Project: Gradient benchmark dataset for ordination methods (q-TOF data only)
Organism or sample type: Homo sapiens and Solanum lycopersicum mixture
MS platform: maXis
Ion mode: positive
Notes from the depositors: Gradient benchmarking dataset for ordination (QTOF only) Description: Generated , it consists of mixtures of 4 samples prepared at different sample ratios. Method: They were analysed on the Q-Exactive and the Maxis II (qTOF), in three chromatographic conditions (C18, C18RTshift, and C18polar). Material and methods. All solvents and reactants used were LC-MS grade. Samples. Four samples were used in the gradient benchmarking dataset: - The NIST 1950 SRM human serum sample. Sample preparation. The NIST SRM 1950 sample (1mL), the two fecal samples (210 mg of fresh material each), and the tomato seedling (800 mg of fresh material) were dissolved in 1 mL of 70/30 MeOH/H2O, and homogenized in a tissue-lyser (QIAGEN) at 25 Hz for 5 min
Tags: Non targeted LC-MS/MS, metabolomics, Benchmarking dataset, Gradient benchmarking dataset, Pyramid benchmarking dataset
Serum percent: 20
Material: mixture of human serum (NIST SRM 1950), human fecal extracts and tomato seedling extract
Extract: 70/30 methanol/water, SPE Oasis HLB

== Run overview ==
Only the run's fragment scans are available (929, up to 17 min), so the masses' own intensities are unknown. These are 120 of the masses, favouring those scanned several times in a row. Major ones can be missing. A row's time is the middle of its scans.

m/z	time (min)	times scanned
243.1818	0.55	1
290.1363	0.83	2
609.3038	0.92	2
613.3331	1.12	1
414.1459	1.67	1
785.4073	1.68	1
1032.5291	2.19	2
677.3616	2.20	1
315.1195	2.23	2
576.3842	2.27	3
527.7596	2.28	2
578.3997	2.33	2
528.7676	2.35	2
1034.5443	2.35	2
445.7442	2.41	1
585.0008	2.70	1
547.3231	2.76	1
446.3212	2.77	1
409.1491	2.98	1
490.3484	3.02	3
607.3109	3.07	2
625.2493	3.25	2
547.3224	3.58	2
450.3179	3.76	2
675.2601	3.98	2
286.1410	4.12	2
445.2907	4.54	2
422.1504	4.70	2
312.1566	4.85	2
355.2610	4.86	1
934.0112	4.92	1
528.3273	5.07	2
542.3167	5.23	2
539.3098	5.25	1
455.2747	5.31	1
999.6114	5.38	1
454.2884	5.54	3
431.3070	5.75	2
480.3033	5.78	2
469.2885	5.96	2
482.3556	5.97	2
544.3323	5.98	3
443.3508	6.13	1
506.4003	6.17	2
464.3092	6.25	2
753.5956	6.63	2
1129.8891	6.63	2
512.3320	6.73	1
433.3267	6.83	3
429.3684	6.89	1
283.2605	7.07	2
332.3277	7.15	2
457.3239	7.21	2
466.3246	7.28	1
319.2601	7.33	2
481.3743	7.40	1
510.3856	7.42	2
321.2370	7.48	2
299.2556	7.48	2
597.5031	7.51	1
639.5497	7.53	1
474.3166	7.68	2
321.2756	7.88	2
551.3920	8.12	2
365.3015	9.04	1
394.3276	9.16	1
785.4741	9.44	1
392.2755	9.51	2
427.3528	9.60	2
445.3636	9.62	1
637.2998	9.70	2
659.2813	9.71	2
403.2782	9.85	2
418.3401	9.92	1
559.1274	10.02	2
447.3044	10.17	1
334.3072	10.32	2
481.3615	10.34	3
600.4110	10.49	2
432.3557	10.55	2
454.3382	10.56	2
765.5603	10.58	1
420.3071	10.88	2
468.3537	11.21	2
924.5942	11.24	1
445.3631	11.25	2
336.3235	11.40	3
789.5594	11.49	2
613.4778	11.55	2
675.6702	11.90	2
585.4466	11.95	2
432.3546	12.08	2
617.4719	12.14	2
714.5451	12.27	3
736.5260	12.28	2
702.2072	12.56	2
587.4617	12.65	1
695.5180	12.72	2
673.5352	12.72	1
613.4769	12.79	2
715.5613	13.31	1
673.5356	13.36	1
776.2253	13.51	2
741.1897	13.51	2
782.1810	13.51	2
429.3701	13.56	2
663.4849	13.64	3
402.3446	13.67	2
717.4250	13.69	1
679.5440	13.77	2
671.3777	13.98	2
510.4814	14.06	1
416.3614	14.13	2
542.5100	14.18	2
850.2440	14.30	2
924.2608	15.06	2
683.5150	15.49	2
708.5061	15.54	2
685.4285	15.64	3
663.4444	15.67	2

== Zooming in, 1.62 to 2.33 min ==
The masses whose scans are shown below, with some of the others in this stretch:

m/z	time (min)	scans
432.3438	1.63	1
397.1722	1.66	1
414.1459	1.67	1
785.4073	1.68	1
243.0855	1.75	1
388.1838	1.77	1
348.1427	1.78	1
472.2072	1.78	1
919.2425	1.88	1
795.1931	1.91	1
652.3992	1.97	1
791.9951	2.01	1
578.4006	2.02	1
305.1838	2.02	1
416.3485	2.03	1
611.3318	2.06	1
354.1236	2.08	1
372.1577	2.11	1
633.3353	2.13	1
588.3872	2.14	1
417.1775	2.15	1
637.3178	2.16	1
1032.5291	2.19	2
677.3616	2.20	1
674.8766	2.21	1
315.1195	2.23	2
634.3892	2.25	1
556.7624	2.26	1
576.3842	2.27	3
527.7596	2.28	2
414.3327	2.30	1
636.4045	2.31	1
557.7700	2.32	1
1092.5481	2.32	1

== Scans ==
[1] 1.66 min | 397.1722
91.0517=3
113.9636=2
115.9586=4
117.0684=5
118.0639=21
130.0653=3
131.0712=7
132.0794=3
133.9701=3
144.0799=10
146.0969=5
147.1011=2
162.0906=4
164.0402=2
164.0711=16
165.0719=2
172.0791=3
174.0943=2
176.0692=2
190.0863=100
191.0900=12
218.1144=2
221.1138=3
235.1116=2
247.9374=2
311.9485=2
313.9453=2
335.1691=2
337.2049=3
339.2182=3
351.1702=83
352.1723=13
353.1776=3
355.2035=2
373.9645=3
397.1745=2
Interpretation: Losses from the precursor: CH2O2 to 351.1702. [M+H]+ of C22H24N2O5: Benazeprilat, O=C(O)CN1C(=O)C(NC(CCc2ccccc2)C(=O)O)CCc2ccccc21, or an isomer much like it. A better scan would help confirm this.

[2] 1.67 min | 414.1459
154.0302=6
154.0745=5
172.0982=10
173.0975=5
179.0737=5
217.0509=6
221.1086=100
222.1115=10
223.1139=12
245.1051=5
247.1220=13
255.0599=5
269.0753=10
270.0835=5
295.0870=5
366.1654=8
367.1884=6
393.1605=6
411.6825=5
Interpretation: Tentative composition C21H24N3O4S+. A better scan would help confirm this.

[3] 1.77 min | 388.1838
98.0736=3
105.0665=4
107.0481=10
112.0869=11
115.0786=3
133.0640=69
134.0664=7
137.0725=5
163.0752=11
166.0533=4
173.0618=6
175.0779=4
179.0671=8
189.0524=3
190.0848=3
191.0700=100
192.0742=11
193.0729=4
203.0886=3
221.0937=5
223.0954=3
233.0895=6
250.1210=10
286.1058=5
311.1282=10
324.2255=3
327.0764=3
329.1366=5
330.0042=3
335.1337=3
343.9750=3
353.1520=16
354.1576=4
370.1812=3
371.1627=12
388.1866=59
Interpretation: Ion C20H26N3O5+, likely [M+H]+ of C20H25N3O5; structure open.

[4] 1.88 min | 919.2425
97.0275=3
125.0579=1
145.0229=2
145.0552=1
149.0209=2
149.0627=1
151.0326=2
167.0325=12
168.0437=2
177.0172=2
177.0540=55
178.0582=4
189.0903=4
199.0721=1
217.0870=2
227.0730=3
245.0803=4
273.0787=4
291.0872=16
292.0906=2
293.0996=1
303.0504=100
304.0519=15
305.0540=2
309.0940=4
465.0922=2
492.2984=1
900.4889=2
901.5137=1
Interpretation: The ion is C42H47O23+.

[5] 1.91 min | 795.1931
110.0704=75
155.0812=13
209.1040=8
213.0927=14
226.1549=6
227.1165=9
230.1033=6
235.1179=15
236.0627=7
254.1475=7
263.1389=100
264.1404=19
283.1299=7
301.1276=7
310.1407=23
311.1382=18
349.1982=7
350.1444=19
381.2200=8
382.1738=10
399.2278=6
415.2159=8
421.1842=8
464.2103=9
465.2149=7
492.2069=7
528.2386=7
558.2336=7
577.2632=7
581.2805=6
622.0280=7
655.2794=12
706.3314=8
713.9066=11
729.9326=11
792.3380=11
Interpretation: By mass alone: 155.0812 C7H11N2O2+, 110.0704 C5H8N3+.

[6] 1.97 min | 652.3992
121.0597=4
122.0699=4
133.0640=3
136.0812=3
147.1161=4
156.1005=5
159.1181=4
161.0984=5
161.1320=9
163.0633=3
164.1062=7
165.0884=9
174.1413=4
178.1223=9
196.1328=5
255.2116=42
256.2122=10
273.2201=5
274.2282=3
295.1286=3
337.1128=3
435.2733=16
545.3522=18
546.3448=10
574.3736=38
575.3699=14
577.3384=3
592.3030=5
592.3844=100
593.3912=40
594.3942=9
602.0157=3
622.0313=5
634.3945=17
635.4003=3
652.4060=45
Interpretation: Fragment formulas: 634.3945 C35H56NO9+, 592.3844 C33H54NO8+, 574.3736 C33H52NO7+. Ion C35H58NO10+, likely [M+H]+ of C35H57NO10; structure open.
Possible structures for C35H57NO10 [M+H]+ (probability):
  CC(=O)OC1CC(CO)CNC12OC1CC3C4CCC5CC(OC6OC(CO)C(O)C(O)C6O)CCC5(C)C4CCC3(C)C1C2C (in silico): 21%
  something else: 79%

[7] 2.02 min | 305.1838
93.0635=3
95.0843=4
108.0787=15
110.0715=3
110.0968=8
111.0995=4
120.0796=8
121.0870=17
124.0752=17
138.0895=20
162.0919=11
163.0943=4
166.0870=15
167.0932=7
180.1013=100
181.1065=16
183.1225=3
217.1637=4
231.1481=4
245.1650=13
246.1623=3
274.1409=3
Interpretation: Losses from the precursor: C2H4O2 to 245.1650. Ion C17H25N2O3+, likely [M+H]+ of C17H24N2O3; structure open. A better scan would help confirm this.

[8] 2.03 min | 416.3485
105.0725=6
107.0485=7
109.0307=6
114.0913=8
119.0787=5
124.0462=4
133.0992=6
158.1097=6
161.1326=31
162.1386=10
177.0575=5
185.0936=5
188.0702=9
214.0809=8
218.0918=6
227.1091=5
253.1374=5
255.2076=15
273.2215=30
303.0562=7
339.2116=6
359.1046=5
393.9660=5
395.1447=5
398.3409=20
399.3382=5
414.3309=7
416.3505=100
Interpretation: Losses from the precursor: H2O to 398.3409. [M+H]+ of C27H45NO2; best candidate, uncertain: Tomatidine, CC1CCC2(NC1)OC1CC3C4CCC5CC(O)CCC5(C)C4CCC3(C)C1C2C.

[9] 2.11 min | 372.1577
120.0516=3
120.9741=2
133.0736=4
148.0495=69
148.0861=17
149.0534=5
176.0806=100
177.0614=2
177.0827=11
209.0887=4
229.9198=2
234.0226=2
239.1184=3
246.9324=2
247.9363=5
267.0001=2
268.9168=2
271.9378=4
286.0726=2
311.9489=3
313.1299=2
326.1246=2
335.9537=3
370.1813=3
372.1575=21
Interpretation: By mass alone: 148.0861 C8H10N3+, 148.0495 C7H6N3O+.

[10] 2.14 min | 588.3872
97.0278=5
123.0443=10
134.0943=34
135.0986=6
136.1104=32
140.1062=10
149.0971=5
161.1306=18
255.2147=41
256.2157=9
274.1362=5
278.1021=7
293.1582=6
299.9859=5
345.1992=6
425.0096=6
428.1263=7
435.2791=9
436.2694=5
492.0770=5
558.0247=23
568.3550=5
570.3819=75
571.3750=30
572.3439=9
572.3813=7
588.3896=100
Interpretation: By mass alone: 140.1062 C8H14NO+, 97.0278 C5H5O2+.

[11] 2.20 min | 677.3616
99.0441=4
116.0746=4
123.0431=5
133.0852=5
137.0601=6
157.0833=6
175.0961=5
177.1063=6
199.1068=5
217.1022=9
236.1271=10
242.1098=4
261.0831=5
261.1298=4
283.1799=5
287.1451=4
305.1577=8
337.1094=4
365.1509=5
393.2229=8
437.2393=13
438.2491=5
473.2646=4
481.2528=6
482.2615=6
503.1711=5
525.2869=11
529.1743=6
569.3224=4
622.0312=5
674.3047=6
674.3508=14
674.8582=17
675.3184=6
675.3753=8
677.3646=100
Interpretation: By mass alone: 133.0852 C6H13O3+, 99.0441 C5H7O2+.

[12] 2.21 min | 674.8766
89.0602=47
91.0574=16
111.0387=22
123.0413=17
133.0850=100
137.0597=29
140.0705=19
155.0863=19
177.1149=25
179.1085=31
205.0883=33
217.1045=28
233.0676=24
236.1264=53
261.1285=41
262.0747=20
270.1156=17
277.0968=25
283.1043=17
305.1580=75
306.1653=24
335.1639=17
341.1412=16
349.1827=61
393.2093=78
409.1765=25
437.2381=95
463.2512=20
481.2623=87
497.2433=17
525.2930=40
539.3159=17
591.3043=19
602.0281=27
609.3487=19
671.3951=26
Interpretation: By mass alone: 140.0705 C7H10NO2+, 137.0597 C8H9O2+.

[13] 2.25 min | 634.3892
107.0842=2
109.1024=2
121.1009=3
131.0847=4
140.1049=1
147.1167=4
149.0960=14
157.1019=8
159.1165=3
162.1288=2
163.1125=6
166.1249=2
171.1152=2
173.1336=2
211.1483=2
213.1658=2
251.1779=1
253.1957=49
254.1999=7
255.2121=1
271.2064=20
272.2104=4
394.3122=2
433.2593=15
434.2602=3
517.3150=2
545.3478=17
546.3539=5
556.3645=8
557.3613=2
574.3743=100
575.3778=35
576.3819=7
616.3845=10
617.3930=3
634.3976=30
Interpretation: Ion C35H56NO9+, likely [M+H]+ of C35H55NO9; structure open.

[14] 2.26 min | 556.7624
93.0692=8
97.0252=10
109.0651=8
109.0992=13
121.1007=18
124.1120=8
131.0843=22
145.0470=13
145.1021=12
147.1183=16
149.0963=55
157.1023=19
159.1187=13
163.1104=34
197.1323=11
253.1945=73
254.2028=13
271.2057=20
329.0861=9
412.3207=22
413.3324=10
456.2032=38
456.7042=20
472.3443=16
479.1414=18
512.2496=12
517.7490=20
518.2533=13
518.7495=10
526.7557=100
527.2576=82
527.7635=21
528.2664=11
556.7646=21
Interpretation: Losses from the precursor: CH2O to 526.7557. By mass alone: 124.1120 C8H14N+, 121.1007 C9H13+, 93.0692 C7H9+.

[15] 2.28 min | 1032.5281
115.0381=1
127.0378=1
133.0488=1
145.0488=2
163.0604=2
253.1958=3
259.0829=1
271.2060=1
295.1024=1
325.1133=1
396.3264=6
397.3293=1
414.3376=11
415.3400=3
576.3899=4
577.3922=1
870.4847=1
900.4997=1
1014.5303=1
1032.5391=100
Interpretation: Peaks explained: 295.1024 C11H19O9+, 163.0604 C6H11O5+, 145.0488 C6H9O4+, 133.0488 C5H9O4+, 127.0378 C6H7O3+, 115.0381 C5H7O3+. The ion is C50H82NO21+.

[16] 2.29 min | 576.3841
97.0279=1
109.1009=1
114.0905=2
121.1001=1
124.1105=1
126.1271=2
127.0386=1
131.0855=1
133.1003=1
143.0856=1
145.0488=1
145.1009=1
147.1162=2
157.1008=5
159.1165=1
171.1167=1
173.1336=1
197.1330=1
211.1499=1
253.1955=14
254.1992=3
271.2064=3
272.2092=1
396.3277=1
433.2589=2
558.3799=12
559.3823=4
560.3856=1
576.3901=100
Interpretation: Assigned ions: 157.1008 C12H13+, 147.1162 C11H15+, 126.1271 C8H16N+, 114.0905 C6H12NO+. The ion is C33H54NO7+.

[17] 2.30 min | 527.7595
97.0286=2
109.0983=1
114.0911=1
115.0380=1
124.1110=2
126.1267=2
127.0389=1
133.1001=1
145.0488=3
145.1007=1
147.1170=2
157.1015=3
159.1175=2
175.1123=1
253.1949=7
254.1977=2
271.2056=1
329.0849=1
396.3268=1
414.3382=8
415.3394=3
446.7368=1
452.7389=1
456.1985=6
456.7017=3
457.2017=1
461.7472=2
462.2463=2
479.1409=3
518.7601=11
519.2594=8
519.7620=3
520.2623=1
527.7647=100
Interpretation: By mass alone: 127.0389 C6H7O3+, 126.1267 C8H16N+, 115.0380 C5H7O3+, 114.0911 C6H12NO+, 97.0286 C5H5O2+.

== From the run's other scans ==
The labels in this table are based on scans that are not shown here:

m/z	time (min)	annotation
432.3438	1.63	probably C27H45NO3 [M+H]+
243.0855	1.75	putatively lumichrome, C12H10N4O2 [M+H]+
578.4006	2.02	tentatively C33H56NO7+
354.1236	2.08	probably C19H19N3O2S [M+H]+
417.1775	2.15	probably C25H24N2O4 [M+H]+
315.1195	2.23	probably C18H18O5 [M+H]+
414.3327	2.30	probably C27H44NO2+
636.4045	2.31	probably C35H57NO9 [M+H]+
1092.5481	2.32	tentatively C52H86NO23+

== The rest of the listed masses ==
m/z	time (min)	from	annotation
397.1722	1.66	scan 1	likely Benazeprilat or an isomer, C22H24N2O5 [M+H]+
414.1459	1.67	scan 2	tentatively C21H24N3O4S+
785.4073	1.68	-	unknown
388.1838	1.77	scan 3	probably C20H25N3O5 [M+H]+
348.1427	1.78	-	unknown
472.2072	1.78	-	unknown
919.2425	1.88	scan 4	probably C42H47O23+
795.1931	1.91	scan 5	unknown
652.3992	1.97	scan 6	probably C35H57NO10 [M+H]+
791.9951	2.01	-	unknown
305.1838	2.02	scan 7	probably C17H24N2O3 [M+H]+
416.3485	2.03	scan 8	tentatively Tomatidine, C27H45NO2 [M+H]+
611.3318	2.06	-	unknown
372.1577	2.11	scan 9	unknown
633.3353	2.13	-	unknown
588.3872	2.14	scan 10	unknown
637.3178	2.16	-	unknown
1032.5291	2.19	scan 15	probably C50H82NO21+
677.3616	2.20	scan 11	unknown
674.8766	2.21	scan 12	unknown
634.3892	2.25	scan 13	probably C35H55NO9 [M+H]+
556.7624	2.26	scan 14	unknown
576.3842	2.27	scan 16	probably C33H54NO7+
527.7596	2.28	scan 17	unknown
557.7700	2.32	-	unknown